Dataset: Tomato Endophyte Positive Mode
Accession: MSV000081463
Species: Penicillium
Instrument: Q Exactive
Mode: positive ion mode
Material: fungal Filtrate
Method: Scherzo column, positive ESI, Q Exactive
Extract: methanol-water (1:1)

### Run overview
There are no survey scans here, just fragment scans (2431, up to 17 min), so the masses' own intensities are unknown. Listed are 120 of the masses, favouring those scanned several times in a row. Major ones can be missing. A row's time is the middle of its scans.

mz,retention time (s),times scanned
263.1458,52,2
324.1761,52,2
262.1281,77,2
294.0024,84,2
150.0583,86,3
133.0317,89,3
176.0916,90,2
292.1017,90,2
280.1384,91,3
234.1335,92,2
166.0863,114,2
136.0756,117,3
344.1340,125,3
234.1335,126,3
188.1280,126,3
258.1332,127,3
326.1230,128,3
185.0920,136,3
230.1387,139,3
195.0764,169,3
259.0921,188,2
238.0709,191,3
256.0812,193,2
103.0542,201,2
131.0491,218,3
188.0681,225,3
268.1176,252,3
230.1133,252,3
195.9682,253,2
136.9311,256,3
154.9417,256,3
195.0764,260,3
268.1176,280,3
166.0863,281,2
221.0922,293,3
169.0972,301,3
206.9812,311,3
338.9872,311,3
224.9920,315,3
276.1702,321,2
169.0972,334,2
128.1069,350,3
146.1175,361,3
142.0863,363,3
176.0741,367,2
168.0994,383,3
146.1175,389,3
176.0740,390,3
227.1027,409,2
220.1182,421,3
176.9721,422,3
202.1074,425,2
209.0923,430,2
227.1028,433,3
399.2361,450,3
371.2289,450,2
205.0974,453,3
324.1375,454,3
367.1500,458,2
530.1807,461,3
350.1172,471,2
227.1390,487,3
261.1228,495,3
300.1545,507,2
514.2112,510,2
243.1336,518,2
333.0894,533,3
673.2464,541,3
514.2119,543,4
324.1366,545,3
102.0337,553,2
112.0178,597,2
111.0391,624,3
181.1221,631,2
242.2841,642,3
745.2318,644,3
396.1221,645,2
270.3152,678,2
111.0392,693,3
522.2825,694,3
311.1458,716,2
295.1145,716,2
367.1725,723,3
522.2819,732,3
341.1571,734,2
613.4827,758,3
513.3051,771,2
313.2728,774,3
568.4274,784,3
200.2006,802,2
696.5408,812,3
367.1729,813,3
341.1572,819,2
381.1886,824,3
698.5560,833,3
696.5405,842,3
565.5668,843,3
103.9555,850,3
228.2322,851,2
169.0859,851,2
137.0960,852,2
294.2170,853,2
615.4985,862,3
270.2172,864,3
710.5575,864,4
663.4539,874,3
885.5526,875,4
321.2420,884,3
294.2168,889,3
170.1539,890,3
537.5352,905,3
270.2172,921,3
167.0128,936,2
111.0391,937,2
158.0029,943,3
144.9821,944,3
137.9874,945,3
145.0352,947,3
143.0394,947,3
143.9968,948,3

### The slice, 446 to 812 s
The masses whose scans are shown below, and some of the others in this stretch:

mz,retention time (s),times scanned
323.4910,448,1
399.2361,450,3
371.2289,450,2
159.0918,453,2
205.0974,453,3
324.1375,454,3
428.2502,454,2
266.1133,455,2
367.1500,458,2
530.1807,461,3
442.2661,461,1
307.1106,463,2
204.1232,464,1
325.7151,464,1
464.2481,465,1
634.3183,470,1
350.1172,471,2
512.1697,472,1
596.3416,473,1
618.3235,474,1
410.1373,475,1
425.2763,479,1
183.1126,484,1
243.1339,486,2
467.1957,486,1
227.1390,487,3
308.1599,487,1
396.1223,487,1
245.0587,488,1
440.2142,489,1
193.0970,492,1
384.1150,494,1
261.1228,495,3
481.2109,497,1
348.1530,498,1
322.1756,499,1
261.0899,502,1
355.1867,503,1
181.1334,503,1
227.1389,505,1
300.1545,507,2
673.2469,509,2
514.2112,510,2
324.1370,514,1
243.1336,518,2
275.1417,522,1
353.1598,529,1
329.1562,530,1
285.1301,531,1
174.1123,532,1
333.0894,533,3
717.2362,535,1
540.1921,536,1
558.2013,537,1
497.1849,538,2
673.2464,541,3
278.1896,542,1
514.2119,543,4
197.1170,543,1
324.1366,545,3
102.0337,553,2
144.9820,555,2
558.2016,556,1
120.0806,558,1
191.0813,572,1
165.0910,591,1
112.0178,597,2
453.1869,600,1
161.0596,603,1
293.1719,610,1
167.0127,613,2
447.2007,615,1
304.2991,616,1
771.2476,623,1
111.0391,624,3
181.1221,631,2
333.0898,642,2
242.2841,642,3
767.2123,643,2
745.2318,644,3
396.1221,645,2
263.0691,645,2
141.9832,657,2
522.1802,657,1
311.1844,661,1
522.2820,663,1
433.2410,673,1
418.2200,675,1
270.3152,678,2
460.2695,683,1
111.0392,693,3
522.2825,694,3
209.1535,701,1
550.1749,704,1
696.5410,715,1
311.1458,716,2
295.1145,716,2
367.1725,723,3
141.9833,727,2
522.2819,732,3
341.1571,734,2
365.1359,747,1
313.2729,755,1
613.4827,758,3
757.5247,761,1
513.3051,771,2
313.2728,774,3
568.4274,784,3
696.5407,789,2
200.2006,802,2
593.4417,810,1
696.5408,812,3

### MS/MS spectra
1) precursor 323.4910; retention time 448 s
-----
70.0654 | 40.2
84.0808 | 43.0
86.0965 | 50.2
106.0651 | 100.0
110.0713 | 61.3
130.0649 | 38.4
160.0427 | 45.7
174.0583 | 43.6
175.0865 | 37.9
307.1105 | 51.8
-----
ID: Low-mass fragments fit 110.0713 C5H8N3+, 106.0651 C7H8N+, 86.0965 C5H12N+, 84.0808 C5H10N+, 70.0654 C4H8N+. Possible markers: 110.0713 (histidine immonium), 86.0965 (leucine or isoleucine immonium), 84.0808 (lysine or pipecolate immonium). No confident formula. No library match.

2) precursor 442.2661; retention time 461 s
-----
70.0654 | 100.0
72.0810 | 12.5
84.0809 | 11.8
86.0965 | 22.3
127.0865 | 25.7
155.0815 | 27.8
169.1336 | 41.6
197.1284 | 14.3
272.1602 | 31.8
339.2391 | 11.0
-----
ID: [M+H]+ of C20H35N5O6; a weak lead is CCC(C)C(N)C(=O)N1CCCC1C(=O)NCC(=O)NC(C(=O)NCC(=O)O)C(C)C or something close to it. Estimated probability 0.51. Class: Polypeptides.
Peak formulas, by exact mass: 70.0654 = C4H8N+ | 72.0810 = C4H10N+ | 84.0809 = C5H10N+ | 86.0965 = C5H12N+ | 127.0865 = C6H11N2O+ | 155.0815 = C7H11N2O2+ | 169.1336 = C9H17N2O+ | 197.1284 = C10H17N2O2+ | 272.1602 = C12H22N3O4+ | 339.2391 = C17H31N4O3+

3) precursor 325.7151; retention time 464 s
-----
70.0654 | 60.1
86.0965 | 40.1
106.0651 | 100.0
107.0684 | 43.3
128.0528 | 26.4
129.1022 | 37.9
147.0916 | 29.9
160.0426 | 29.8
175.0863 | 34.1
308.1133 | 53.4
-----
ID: Low-mass fragments fit 106.0651 C7H8N+, 86.0965 C5H12N+, 70.0654 C4H8N+. Possible markers: 86.0965 (leucine or isoleucine immonium), 70.0654 (proline immonium). No confident formula. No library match.

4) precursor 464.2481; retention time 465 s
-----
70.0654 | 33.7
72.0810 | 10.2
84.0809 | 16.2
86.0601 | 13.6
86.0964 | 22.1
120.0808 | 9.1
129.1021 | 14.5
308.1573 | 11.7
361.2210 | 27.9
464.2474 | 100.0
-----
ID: Comes out with scan 2, and the two masses fit one molecule, C20H35N5O6, as [M+H]+ there and [M+Na]+ here. Going by this scan only: Tentative composition C21H38NO10+. A better scan would help confirm this. Estimated probability 0.79.
Peak formulas, by exact mass: 70.0654 = C4H8N+ | 72.0810 = C4H10N+ | 84.0809 = C5H10N+ | 86.0601 = C4H8NO+ | 86.0964 = C5H12N+ | 120.0808 = C8H10N+ | 361.2210 = C18H33O7+ | 464.2474 = C21H38NO10+ precursor

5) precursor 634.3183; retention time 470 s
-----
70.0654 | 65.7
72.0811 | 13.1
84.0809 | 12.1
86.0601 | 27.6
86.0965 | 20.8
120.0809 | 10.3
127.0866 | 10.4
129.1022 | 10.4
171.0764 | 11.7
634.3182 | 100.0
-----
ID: Low-mass fragments fit 171.0764 C7H11N2O3+, 129.1022 C6H13N2O+, 127.0866 C6H11N2O+, 120.0809 C8H10N+, 86.0965 C5H12N+, 86.0601 C4H8NO+, 84.0809 C5H10N+, 72.0811 C4H10N+, 70.0654 C4H8N+. Possible markers: 120.0809 (phenylalanine immonium), 86.0965 (leucine or isoleucine immonium), 84.0809 (lysine or pipecolate immonium). Formula candidates: C28H48N3O13+ 0.08. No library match.

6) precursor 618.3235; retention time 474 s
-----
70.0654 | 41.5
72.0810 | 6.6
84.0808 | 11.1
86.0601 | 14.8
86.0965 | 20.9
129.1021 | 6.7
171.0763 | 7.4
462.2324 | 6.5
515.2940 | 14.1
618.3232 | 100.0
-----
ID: Ion C27H45N7NaO8+, likely [M+Na]+ of C27H45N7O8; structure open. Estimated probability 0.85. Class: Polypeptides. This ion alone may not settle the call.
Peak formulas, by exact mass: 70.0654 = C4H8N+ | 72.0810 = C4H10N+ | 84.0808 = C5H10N+ | 86.0601 = C4H8NO+ | 86.0965 = C5H12N+ | 129.1021 = C6H13N2O+ | 171.0763 = C7H11N2O3+ | 515.2940 = C24H40N6NaO5+ | 618.3232 = C27H45N7NaO8+ precursor

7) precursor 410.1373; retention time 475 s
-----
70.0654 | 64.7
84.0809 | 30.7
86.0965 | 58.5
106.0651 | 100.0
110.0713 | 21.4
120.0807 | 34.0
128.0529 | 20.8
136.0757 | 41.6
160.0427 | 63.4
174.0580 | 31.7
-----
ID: Ion C18H24N3O6S+, likely [M+H]+ of C18H23N3O6S; structure open. Estimated probability 0.91. Class: Carboxylic acids and derivatives. A better scan would help confirm this.
Peak formulas, by exact mass: 70.0654 = C4H8N+ | 84.0809 = C5H10N+ | 86.0965 = C5H12N+ | 106.0651 = C7H8N+ | 110.0713 = C5H8N3+ | 120.0807 = C8H10N+ | 128.0529 = C6H10NS+ | 136.0757 = C8H10NO+ | 160.0427 = C6H10NO2S+ | 174.0580 = C7H12NO2S+
Ranked candidates for C18H23N3O6S [M+H]+: CC(=O)N1C(C(NC(=O)C(N)c2ccccc2)C(=O)O)SC(C)(C)C1C(=O)O (in silico): 7% | CC(=O)NC(C(=O)NC(C(=O)O)C1NC(C(=O)O)C(C)(C)S1)c1ccccc1 (in silico): 3% | not listed: 90%

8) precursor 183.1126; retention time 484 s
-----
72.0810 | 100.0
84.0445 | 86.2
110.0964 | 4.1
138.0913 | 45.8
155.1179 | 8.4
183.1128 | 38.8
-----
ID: Composition C9H15N2O2+; not identified further. Estimated probability 0.99. Class: Carboxylic acids and derivatives. May be an in-source fragment.
Peak formulas, by exact mass: 72.0810 = C4H10N+ | 84.0445 = C4H6NO+ (C5H9NO lost) | 110.0964 = C7H12N+ (C2H3NO2 lost) | 138.0913 = C8H12NO+ (CH3NO lost) | 155.1179 = C8H15N2O+ (CO lost) | 183.1128 = C9H15N2O2+ precursor

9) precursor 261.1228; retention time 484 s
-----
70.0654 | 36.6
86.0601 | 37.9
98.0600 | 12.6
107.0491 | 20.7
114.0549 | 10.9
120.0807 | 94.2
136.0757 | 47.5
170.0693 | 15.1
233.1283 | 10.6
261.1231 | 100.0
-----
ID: Composition C14H17N2O3+; not identified further. Estimated probability 1.00. Class: Carboxylic acids and derivatives.
Peak formulas, by exact mass: 70.0654 = C4H8N+ | 86.0601 = C4H8NO+ | 98.0600 = C5H8NO+ | 107.0491 = C7H7O+ | 114.0549 = C5H8NO2+ | 120.0807 = C8H10N+ | 136.0757 = C8H10NO+ | 170.0693 = C7H10N2O3+• | 233.1283 = C13H17N2O2+ (CO lost) | 261.1231 = C14H17N2O3+ precursor

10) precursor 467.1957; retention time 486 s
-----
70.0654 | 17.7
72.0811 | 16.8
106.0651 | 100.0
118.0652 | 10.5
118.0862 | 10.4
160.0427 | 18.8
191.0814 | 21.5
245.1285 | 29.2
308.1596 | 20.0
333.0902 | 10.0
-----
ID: Ion C21H31N4O6S+, likely [M+H]+ of C21H30N4O6S; structure open. Estimated probability 0.95.
Peak formulas, by exact mass: 70.0654 = C4H8N+ | 72.0811 = C4H10N+ | 106.0651 = C7H8N+ | 118.0652 = C8H8N+ | 118.0862 = C5H12NO2+ | 160.0427 = C6H10NO2S+ | 191.0814 = C10H11N2O2+ | 245.1285 = C14H17N2O2+ | 308.1596 = C15H22N3O4+ | 333.0902 = C16H17N2O4S+
Ranked candidates for C21H30N4O6S [M+H]+: CC(C)C(NC(=O)C(NC(=O)C(N)c1ccccc1)C1NC(C(=O)O)C(C)(C)S1)C(=O)O (in silico): 22% | not listed: 78%

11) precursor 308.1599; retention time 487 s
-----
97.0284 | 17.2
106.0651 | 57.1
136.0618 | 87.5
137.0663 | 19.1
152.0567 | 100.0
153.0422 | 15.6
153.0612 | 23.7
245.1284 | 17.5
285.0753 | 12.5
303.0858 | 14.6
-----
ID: Low-mass fragments fit 136.0618 C5H6N5+, 106.0651 C7H8N+, 97.0284 C5H5O2+. Possible markers: 136.0618 (protonated adenine). No confident formula. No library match.

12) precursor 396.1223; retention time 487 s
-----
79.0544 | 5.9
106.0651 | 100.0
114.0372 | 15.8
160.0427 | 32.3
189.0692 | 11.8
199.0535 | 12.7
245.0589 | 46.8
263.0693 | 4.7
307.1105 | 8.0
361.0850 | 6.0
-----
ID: Ion C17H22N3O6S+, likely [M+H]+ of C17H21N3O6S; structure open. Estimated probability 0.99. Class: Carboxylic acids and derivatives.
Peak formulas, by exact mass: 79.0544 = C6H7+ | 106.0651 = C7H8N+ | 114.0372 = C5H8NS+ | 160.0427 = C6H10NO2S+ | 245.0589 = C9H13N2O4S+ | 263.0693 = C9H15N2O5S+ | 307.1105 = C15H19N2O3S+ (C2H3NO3 lost) | 361.0850 = C17H17N2O5S+ (H2O + NH3 lost)
Ranked candidates for C17H21N3O6S [M+H]+: CC1(C)SC(C(NC(=O)C(N)c2ccccc2)C(=O)O)N(C=O)C1C(=O)O: 18% | CC1(C)SC(C(NC(=O)C(NC=O)c2ccccc2)C(=O)O)NC1C(=O)O (in silico): 6% | not listed: 76%

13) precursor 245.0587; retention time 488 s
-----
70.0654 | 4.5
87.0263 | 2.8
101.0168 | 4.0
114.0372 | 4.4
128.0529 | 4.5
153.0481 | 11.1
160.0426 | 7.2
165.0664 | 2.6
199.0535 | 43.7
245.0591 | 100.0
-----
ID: Composition C9H13N2O4S+; not identified further. Estimated probability 1.00. Class: Carboxylic acids and derivatives.
Peak formulas, by exact mass: 70.0654 = C4H8N+ | 87.0263 = C4H7S+ | 101.0168 = C3H5N2S+ | 114.0372 = C5H8NS+ | 128.0529 = C6H10NS+ | 153.0481 = C7H9N2S+ (C2H4O4 lost) | 160.0426 = C6H10NO2S+ (C3H3NO2 lost) | 165.0664 = C8H9N2O2+ (CH4O2S lost) | 199.0535 = C8H11N2O2S+ (CH2O2 lost) | 245.0591 = C9H13N2O4S+ precursor

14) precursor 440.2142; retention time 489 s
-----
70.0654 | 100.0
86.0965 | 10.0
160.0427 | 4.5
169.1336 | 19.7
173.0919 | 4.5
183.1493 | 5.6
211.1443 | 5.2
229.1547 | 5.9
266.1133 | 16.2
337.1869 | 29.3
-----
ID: Ion C19H30N5O7+, likely [M+H]+ of C19H29N5O7; structure open. Estimated probability 0.95. Class: Polypeptides.
Peak formulas, by exact mass: 70.0654 = C4H8N+ | 86.0965 = C5H12N+ | 169.1336 = C9H17N2O+ | 173.0919 = C7H13N2O3+ | 183.1493 = C10H19N2O+ | 211.1443 = C11H19N2O2+ | 229.1547 = C11H21N2O3+ | 266.1133 = C12H16N3O4+ | 337.1869 = C16H25N4O4+
Ranked candidates for C19H29N5O7 [M+H]+: CC(C)C(NC(=O)C1CCCN1C(=O)CNC(=O)C1CCC(=O)N1)C(=O)NCC(=O)O (in silico): 22% | not listed: 78%

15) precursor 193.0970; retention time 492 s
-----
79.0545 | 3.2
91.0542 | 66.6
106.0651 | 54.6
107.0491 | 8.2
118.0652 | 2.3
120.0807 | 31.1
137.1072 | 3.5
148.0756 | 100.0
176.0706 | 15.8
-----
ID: Composition C10H13N2O2+; not identified further. Estimated probability 0.99. Class: Carboxylic acids and derivatives.
Peak formulas, by exact mass: 91.0542 = C7H7+ | 106.0651 = C7H8N+ (C3H5NO2 lost) | 107.0491 = C7H7O+ (C3H6N2O lost) | 120.0807 = C8H10N+ (C2H3NO2 lost) | 148.0756 = C9H10NO+ (CH3NO lost) | 176.0706 = C10H10NO2+ (NH3 lost)

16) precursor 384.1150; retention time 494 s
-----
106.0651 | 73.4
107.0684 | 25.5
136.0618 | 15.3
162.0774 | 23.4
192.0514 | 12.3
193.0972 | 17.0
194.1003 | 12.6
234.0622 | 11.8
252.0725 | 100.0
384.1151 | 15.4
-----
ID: Likely S-N6-succinyladenosine, O=C(O)CC(Nc1ncnc2c1ncn2C1OC(CO)C(O)C1O)C(=O)O (C14H17N5O8, [M+H]+). Estimated probability 0.87.
Peak formulas, by exact mass: 106.0651 = C7H8N+ | 136.0618 = C5H6N5+ protonated adenine | 162.0774 = C7H8N5+ | 192.0514 = C7H6N5O2+ | 193.0972 = C10H13N2O2+ | 234.0622 = C9H8N5O3+ | 252.0725 = C9H10N5O4+ | 384.1151 = C14H18N5O8+ precursor
Ranked candidates for C14H17N5O8 [M+H]+: S-N6-succinyladenosine, O=C(O)CC(Nc1ncnc2c1ncn2C1OC(CO)C(O)C1O)C(=O)O: 87% | not listed: 13%

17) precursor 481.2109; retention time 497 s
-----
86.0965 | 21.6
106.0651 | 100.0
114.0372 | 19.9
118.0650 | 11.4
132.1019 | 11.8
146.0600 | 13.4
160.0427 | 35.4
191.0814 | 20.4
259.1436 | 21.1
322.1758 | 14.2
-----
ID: Ion C22H33N4O6S+, likely [M+H]+ of C22H32N4O6S; structure open. Estimated probability 0.98.
Peak formulas, by exact mass: 86.0965 = C5H12N+ | 106.0651 = C7H8N+ | 114.0372 = C5H8NS+ | 118.0650 = C8H8N+ | 132.1019 = C6H14NO2+ | 146.0600 = C9H8NO+ | 160.0427 = C6H10NO2S+ | 191.0814 = C10H11N2O2+ | 259.1436 = C15H19N2O2+ | 322.1758 = C16H24N3O4+
Ranked candidates: CC(C)CC(NC(=O)C(NC(=O)C(N)c1ccccc1)C1NC(C(=O)O)C(C)(C)S1)C(=O)O as [M+H]+ (in silico): 14% | Pivampicillin, CC(C)(C)C(=O)OCOC(=O)C1N2C(=O)C(NC(=O)C(N)c3ccccc3)C2SC1(C)C as [M+NH4]+: 5% | not listed: 81%

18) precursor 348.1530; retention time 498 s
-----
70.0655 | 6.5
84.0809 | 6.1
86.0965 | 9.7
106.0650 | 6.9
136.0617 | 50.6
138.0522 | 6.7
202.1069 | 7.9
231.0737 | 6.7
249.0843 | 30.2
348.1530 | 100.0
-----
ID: Composition C15H23N3NaO5+; not identified further. This ion alone may not settle the call. Estimated probability 0.98.
Peak formulas, by exact mass: 70.0655 = C4H8N+ | 84.0809 = C5H10N+ | 86.0965 = C5H12N+ | 106.0650 = C7H8N+ | 138.0522 = C5H9NNaO2+ | 202.1069 = C9H16NO4+ | 231.0737 = C10H12N2NaO3+ | 249.0843 = C10H14N2NaO4+ (C5H9NO lost) | 348.1530 = C15H23N3NaO5+ precursor

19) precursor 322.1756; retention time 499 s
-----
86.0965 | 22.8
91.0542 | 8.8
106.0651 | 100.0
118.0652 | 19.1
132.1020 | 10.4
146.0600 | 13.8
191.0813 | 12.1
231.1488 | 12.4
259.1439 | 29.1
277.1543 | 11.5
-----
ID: Ion C16H24N3O4+, likely [M+H]+ of C16H23N3O4; structure open. Estimated probability 0.98.
Peak formulas, by exact mass: 86.0965 = C5H12N+ | 91.0542 = C7H7+ | 106.0651 = C7H8N+ | 118.0652 = C8H8N+ | 132.1020 = C6H14NO2+ | 146.0600 = C9H8NO+ | 191.0813 = C10H11N2O2+ | 231.1488 = C14H19N2O+ (C2H5NO3 lost) | 259.1439 = C15H19N2O2+ (CH5NO2 lost) | 277.1543 = C15H21N2O3+ (CH3NO lost)
Ranked candidates for C16H23N3O4 [M+H]+: CC(C)CC(NC(=O)CNC(=O)C(N)c1ccccc1)C(=O)O (in silico): 21% | not listed: 79%

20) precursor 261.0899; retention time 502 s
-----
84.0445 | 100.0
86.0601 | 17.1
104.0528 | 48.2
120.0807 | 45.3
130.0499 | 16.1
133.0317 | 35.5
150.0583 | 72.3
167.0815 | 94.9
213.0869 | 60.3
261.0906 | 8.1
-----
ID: [M+H]+ of PyroGlu-Met (C10H16N2O4S); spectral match. CSCCC(NC(=O)C1CCC(=O)N1)C(=O)O. Class: Organic acids and derivatives / Carboxylic acids and derivatives.
Peak formulas, by exact mass: 84.0445 = C4H6NO+ | 104.0528 = C4H10NS+ | 120.0807 = C8H10N+ | 130.0499 = C5H8NO3+ | 133.0317 = C5H9O2S+ | 150.0583 = C5H12NO2S+ | 167.0815 = C8H11N2O2+ (C2H6O2S lost) | 213.0869 = C9H13N2O4+ (CH4S lost) | 261.0906 = C10H17N2O4S+ precursor

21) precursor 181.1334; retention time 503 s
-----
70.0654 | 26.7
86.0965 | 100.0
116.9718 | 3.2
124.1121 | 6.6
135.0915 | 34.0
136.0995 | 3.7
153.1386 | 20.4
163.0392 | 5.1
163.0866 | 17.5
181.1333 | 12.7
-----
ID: Tentative composition C10H17N2O+. Estimated probability 0.72.
Peak formulas, by exact mass: 70.0654 = C4H8N+ | 86.0965 = C5H12N+ (C5H5NO lost) | 124.1121 = C8H14N+ (C2H3NO lost) | 135.0915 = C8H11N2+ (C2H6O lost) | 153.1386 = C9H17N2+ (CO lost) | 181.1333 = C10H17N2O+ precursor

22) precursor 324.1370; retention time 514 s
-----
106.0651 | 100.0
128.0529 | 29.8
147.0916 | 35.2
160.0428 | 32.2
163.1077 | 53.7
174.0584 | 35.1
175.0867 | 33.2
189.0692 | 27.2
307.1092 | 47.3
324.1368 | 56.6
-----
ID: [M+H]+ of C15H21N3O3S; a weak lead is CC1(C)SC(CNC(=O)C(N)c2ccccc2)NC1C(=O)O or something close to it. Estimated probability 0.52. Class: Carboxylic acids and derivatives.
Peak formulas, by exact mass: 106.0651 = C7H8N+ | 128.0529 = C6H10NS+ | 147.0916 = C9H11N2+ | 160.0428 = C6H10NO2S+ | 163.1077 = C6H15N2O3+ | 174.0584 = C7H12NO2S+ | 175.0867 = C10H11N2O+ | 189.0692 = C7H13N2O2S+ | 324.1368 = C15H22N3O3S+ precursor
Ranked candidates for C15H21N3O3S [M+H]+: CC1(C)SC(CNC(=O)C(N)c2ccccc2)NC1C(=O)O: 39% | not listed: 61%

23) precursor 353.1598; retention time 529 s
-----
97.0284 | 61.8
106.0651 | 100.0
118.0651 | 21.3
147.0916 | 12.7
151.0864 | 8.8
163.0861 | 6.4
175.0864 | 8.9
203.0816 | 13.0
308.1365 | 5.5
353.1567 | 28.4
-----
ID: Low-mass fragments fit 151.0864 C8H11N2O+, 147.0916 C9H11N2+, 118.0651 C8H8N+, 106.0651 C7H8N+, 97.0284 C5H5O2+. No confident formula. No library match.

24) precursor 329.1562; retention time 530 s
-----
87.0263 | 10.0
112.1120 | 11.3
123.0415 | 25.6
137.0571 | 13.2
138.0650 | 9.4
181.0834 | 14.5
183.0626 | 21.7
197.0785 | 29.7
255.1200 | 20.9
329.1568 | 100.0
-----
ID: Low-mass fragments fit 112.1120 C7H14N+. No confident formula. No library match.

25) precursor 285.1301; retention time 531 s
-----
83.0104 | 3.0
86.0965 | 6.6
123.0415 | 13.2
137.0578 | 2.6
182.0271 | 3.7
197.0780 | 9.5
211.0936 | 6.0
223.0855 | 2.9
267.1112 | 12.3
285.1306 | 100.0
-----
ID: No confident formula. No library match.

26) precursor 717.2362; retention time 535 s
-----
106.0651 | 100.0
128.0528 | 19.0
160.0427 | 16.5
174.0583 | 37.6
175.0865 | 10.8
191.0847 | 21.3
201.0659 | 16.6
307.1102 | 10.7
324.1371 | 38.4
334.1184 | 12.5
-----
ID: [M+H]+ of C32H40N6O9S2; a weak lead is CC1(C)SC(CN(C(=O)O)C(=O)C(NC(=O)C(NC(=O)C(N)c2ccccc2)C2NC(C(=O)O)C(C)(C)S2)c2ccccc2)NC1C(=O)O or something close to it. Estimated probability 0.51. Class: Carboxylic acids and derivatives.
Peak formulas, by exact mass: 106.0651 = C7H8N+ | 128.0528 = C6H10NS+ | 160.0427 = C6H10NO2S+ | 174.0583 = C7H12NO2S+ | 175.0865 = C10H11N2O+
Ranked candidates for C32H40N6O9S2 [M+H]+: CC1(C)SC(CN(C(=O)O)C(=O)C(NC(=O)C(NC(=O)C(N)c2ccccc2)C2NC(C(=O)O)C(C)(C)S2)c2ccccc2)NC1C(=O)O: 40% | CC1(C)SC(C(NC(=O)C(NC(=O)C(NC(=O)C(N)c2ccccc2)C2NC(C(=O)O)C(C)(C)S2)c2ccccc2)C(=O)O)NC1C(=O)O: 16% | not listed: 44%

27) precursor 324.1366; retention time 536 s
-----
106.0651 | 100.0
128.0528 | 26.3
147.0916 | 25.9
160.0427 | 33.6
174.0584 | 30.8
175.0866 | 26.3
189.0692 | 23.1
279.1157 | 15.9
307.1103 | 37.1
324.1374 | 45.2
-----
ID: [M+H]+ of C15H21N3O3S; a weak lead is CC1(C)SC(CNC(=O)C(N)c2ccccc2)NC1C(=O)O or something close to it. Estimated probability 0.52.
Peak formulas, by exact mass: 106.0651 = C7H8N+ | 128.0528 = C6H10NS+ | 147.0916 = C9H11N2+ | 160.0427 = C6H10NO2S+ | 174.0584 = C7H12NO2S+ | 175.0866 = C10H11N2O+ | 189.0692 = C7H13N2O2S+ | 279.1157 = C14H19N2O2S+ (CH3NO lost) | 307.1103 = C15H19N2O3S+ (NH3 lost) | 324.1374 = C15H22N3O3S+ precursor
Ranked candidates for C15H21N3O3S [M+H]+: CC1(C)SC(CNC(=O)C(N)c2ccccc2)NC1C(=O)O: 41% | not listed: 59%

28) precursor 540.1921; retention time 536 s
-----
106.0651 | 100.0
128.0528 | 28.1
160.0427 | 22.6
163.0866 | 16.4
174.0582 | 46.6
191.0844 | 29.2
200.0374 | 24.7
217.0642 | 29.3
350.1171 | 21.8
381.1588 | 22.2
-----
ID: Ion C26H30N5O6S+, likely [M+H]+ of C26H29N5O6S; structure open. A better scan would help confirm this. Estimated probability 0.85.
Peak formulas, by exact mass: 106.0651 = C7H8N+ | 128.0528 = C6H10NS+ | 160.0427 = C6H10NO2S+ | 163.0866 = C9H11N2O+ | 174.0582 = C7H12NO2S+ | 191.0844 = C7H15N2O2S+ | 200.0374 = C8H10NO3S+

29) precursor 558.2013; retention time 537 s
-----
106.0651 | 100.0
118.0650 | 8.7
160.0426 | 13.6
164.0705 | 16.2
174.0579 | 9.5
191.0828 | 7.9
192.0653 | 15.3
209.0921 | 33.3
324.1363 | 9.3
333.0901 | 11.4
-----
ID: Ion C26H32N5O7S+, likely [M+H]+ of C26H31N5O7S; structure open. Estimated probability 0.86.
Peak formulas, by exact mass: 106.0651 = C7H8N+ | 118.0650 = C8H8N+ | 160.0426 = C6H10NO2S+ | 164.0705 = C9H10NO2+ | 174.0579 = C7H12NO2S+ | 192.0653 = C10H10NO3+ | 209.0921 = C10H13N2O3+
Ranked candidates for C26H31N5O7S [M+H]+: CC1(C)SC(C(NC(=O)C(N)c2ccccc2)C(=O)NC(C(=O)NCC(=O)O)c2ccccc2)NC1C(=O)O (in silico): 20% | not listed: 80%

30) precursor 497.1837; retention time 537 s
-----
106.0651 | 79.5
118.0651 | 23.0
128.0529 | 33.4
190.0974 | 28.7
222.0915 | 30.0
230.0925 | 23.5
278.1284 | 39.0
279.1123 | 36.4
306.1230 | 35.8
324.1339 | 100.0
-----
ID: Tentative composition C25H29N4O5S+. Estimated probability 0.63.
Peak formulas, by exact mass: 106.0651 = C7H8N+ | 118.0651 = C8H8N+ | 128.0529 = C6H10NS+ | 190.0974 = C10H12N3O+ | 230.0925 = C12H12N3O2+ | 278.1284 = C17H16N3O+ | 306.1230 = C18H16N3O2+ | 324.1339 = C18H18N3O3+

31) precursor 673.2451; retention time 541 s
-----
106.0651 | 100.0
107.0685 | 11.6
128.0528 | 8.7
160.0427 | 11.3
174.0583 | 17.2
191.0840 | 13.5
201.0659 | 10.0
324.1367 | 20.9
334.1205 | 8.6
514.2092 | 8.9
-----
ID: [M+H]+ of C31H40N6O7S2; a weak lead is CC1(C)SC(CNC(=O)C(NC(=O)C(NC(=O)C(N)c2ccccc2)C2NC(C(=O)O)C(C)(C)S2)c2ccccc2)NC1C(=O)O or something close to it. Estimated probability 0.52.
Peak formulas, by exact mass: 106.0651 = C7H8N+ | 128.0528 = C6H10NS+ | 160.0427 = C6H10NO2S+ | 174.0583 = C7H12NO2S+ | 191.0840 = C7H15N2O2S+
Ranked candidates for C31H40N6O7S2 [M+H]+: CC1(C)SC(CNC(=O)C(NC(=O)C(NC(=O)C(N)c2ccccc2)C2NC(C(=O)O)C(C)(C)S2)c2ccccc2)NC1C(=O)O: 41% | not listed: 59%

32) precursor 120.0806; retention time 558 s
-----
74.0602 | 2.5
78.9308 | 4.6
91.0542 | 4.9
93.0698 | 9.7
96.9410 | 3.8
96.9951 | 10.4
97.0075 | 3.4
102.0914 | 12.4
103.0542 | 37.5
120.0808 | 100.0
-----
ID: Composition C8H10N+; not identified further. A better scan would help confirm this. Estimated probability 0.98.
Peak formulas, by exact mass: 91.0542 = C7H7+ (CH3N lost) | 93.0698 = C7H9+ (HCN lost) | 103.0542 = C8H7+ (NH3 lost) | 120.0808 = C8H10N+ precursor

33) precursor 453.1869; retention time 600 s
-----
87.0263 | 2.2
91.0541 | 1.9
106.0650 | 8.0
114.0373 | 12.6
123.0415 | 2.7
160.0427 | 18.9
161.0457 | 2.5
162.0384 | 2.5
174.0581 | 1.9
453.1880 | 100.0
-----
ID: Low-mass fragments fit 106.0650 C7H8N+, 91.0541 C7H7+. No confident formula. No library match.

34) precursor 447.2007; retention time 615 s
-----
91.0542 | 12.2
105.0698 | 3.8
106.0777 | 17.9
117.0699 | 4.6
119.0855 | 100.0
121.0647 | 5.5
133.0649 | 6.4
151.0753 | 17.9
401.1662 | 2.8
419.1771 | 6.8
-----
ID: Ion C24H31O8+, likely [M+H]+ of C24H30O8; structure open. Estimated probability 0.72.
Peak formulas, by exact mass: 91.0542 = C7H7+ | 106.0777 = C8H10+• | 117.0699 = C9H9+ | 119.0855 = C9H11+ | 121.0647 = C8H9O+ | 133.0649 = C9H9O+ | 151.0753 = C9H11O2+
Ranked candidates for C24H30O8 [M+H]+: COc1ccc(C2OC3COC(c4ccc(C)c(C)c4)OC3C(C(O)CO)O2)cc1OC: 13% | COc1ccc(C2OCC3OC(c4ccc(C)c(C)c4)OC(C(O)CO)C3O2)cc1OC: 9% | not listed: 78%

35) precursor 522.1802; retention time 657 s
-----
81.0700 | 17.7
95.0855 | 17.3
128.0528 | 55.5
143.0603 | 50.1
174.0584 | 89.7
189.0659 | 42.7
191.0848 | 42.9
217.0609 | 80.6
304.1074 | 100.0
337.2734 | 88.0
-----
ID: Ion C26H28N5O5S+, likely [M+H]+ of C26H27N5O5S; structure open. Estimated probability 0.88.
Peak formulas, by exact mass: 81.0700 = C6H9+ | 95.0855 = C7H11+ | 128.0528 = C6H10NS+ | 143.0603 = C9H7N2+ | 174.0584 = C7H12NO2S+ | 189.0659 = C10H9N2O2+

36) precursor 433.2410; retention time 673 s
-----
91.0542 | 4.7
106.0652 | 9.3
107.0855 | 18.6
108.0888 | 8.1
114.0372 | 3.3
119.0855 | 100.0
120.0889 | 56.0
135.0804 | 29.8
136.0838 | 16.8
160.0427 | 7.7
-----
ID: Low-mass fragments fit 135.0804 C9H11O+, 119.0855 C9H11+, 107.0855 C8H11+, 106.0652 C7H8N+. No confident formula. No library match.

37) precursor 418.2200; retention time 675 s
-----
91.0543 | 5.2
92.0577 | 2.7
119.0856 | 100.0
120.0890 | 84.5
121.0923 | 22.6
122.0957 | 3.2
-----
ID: Tentative composition C21H33NNaO6+. This ion alone may not settle the call. Much of the strong signal is not assigned to this ion.

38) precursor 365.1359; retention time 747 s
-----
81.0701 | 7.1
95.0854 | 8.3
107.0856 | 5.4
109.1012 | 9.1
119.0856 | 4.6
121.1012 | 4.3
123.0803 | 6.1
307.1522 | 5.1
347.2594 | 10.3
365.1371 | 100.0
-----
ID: Tentative composition C20H22NaO5+. Estimated probability 0.53.
Peak formulas, by exact mass: 81.0701 = C6H9+ | 95.0854 = C7H11+ | 107.0856 = C8H11+ | 109.1012 = C8H13+ | 119.0856 = C9H11+ | 121.1012 = C9H13+ | 123.0803 = C8H11O+ | 365.1371 = C20H22NaO5+ precursor

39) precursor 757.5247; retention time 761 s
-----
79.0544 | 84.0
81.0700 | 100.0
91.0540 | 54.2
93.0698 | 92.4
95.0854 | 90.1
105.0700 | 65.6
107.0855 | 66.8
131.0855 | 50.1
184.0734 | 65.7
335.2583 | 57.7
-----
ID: Low-mass fragments fit 131.0855 C10H11+, 107.0855 C8H11+, 105.0700 C8H9+, 95.0854 C7H11+, 93.0698 C7H9+, 91.0540 C7H7+, 81.0700 C6H9+, 79.0544 C6H7+. Possible markers: 91.0540 (benzyl or tropylium). No confident formula. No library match.

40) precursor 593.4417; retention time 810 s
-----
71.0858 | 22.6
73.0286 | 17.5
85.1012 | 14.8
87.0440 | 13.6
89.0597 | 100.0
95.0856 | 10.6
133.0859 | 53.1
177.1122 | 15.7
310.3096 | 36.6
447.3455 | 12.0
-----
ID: Low-mass fragments fit 133.0859 C6H13O3+, 95.0856 C7H11+, 89.0597 C4H9O2+, 87.0440 C4H7O2+, 85.1012 C6H13+, 73.0286 C3H5O2+, 71.0858 C5H11+. Possible markers: 133.0859 (polyethylene glycol unit), 89.0597 (polyethylene glycol unit). No confident formula. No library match.

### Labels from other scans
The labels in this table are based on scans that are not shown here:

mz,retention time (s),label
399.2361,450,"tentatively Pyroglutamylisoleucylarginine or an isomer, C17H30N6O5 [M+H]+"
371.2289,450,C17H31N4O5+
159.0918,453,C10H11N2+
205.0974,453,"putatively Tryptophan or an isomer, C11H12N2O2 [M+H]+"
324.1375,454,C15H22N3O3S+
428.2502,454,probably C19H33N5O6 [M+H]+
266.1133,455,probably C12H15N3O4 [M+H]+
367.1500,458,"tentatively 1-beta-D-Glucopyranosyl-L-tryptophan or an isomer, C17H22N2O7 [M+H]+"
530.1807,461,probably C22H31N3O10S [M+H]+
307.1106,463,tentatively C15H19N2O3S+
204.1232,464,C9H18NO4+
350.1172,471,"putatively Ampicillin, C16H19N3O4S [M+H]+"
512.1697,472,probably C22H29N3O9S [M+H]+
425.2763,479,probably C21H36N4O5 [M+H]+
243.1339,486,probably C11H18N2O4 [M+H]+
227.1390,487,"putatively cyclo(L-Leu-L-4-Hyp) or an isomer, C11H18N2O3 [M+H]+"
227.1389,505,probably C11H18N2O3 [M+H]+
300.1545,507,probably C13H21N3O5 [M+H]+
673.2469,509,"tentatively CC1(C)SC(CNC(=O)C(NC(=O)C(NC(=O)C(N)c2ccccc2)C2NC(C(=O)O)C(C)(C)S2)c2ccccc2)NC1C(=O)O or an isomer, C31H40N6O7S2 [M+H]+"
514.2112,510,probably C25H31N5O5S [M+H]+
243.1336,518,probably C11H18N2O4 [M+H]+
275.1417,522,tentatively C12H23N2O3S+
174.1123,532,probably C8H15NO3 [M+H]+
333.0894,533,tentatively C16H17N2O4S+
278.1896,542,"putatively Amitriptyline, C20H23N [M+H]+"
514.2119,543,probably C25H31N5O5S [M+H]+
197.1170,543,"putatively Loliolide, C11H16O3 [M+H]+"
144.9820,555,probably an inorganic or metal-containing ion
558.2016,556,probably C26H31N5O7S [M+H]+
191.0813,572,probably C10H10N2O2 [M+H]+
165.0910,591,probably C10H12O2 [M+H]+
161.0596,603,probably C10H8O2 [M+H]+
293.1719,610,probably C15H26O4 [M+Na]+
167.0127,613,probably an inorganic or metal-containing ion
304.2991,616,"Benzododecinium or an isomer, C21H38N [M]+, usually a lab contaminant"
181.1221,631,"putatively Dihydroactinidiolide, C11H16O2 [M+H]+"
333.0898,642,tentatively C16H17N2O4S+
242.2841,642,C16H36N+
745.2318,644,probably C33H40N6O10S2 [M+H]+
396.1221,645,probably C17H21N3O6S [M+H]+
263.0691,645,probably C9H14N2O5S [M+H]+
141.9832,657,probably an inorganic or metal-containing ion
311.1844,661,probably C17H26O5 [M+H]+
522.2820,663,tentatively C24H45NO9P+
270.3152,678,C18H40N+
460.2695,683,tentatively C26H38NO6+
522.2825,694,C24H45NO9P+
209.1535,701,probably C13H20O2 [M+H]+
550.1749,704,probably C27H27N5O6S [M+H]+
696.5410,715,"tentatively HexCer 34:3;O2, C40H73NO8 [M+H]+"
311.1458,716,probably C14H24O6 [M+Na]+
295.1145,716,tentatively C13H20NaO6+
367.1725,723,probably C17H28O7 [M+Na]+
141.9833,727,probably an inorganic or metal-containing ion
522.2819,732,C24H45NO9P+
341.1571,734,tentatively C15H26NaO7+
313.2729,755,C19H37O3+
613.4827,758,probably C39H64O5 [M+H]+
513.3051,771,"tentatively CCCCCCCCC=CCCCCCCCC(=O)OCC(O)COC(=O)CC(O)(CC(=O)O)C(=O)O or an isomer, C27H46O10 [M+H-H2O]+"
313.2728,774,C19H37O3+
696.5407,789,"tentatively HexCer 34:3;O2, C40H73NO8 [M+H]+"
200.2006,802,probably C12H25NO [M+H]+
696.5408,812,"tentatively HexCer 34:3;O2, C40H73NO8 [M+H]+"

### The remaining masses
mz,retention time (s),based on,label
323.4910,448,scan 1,not assigned
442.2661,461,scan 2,"tentatively CCC(C)C(N)C(=O)N1CCCC1C(=O)NCC(=O)NC(C(=O)NCC(=O)O)C(C)C or an isomer, C20H35N5O6 [M+H]+"
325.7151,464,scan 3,not assigned
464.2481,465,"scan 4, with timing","tentatively C21H38NO10+, though it may just be [M+Na]+ of the molecule that gives 442.2661 (C20H35N5O6)"
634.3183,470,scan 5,not assigned
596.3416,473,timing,probably [M+H]+ of the molecule that gives 618.3235 (C27H45N7O8)
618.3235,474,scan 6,probably C27H45N7O8 [M+Na]+
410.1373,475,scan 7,probably C18H23N3O6S [M+H]+
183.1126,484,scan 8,C9H15N2O2+
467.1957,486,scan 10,probably C21H30N4O6S [M+H]+
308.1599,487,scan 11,not assigned
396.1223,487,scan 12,probably C17H21N3O6S [M+H]+
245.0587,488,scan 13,C9H13N2O4S+
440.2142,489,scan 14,probably C19H29N5O7 [M+H]+
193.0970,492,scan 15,C10H13N2O2+
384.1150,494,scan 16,"likely S-N6-succinyladenosine, C14H17N5O8 [M+H]+"
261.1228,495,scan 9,C14H17N2O3+
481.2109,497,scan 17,probably C22H32N4O6S [M+H]+
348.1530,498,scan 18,probably C15H23N3NaO5+
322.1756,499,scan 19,probably C16H23N3O4 [M+H]+
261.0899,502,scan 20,"putatively PyroGlu-Met, C10H16N2O4S [M+H]+"
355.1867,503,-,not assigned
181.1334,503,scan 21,tentatively C10H17N2O+
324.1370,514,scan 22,"tentatively CC1(C)SC(CNC(=O)C(N)c2ccccc2)NC1C(=O)O or an isomer, C15H21N3O3S [M+H]+"
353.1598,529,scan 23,not assigned
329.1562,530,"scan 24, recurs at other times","not assigned (perhaps background, or a peak's tail)"
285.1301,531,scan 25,not assigned
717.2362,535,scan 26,"tentatively CC1(C)SC(CN(C(=O)O)C(=O)C(NC(=O)C(NC(=O)C(N)c2ccccc2)C2NC(C(=O)O)C(C)(C)S2)c2ccccc2)NC1C(=O)O or an isomer, C32H40N6O9S2 [M+H]+"
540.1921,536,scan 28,probably C26H29N5O6S [M+H]+
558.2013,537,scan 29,probably C26H31N5O7S [M+H]+
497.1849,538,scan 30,tentatively C25H29N4O5S+
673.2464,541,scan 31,"tentatively CC1(C)SC(CNC(=O)C(NC(=O)C(NC(=O)C(N)c2ccccc2)C2NC(C(=O)O)C(C)(C)S2)c2ccccc2)NC1C(=O)O or an isomer, C31H40N6O7S2 [M+H]+"
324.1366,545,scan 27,"tentatively CC1(C)SC(CNC(=O)C(N)c2ccccc2)NC1C(=O)O or an isomer, C15H21N3O3S [M+H]+"
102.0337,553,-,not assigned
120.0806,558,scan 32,probably C8H10N+
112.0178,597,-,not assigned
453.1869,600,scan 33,not assigned
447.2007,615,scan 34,probably C24H30O8 [M+H]+
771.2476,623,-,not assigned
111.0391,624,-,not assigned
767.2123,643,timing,probably [M+Na]+ of the molecule that gives 745.2318 (C33H40N6O10S2)
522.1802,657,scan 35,probably C26H27N5O5S [M+H]+
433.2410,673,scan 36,not assigned
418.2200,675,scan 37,tentatively C21H33NNaO6+ (the spectrum may be mixed)
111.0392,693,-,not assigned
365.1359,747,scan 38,tentatively C20H22NaO5+
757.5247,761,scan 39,not assigned
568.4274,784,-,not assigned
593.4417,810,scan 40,not assigned

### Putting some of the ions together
- At 474 s, 2 masses probably come from one molecule, C27H45N7O8: 618.3235 [M+Na]+ and 596.3416 [M+H]+.
- At 644 s, 2 masses probably come from one molecule, C33H40N6O10S2: 745.2318 [M+H]+ and 767.2123 [M+Na]+.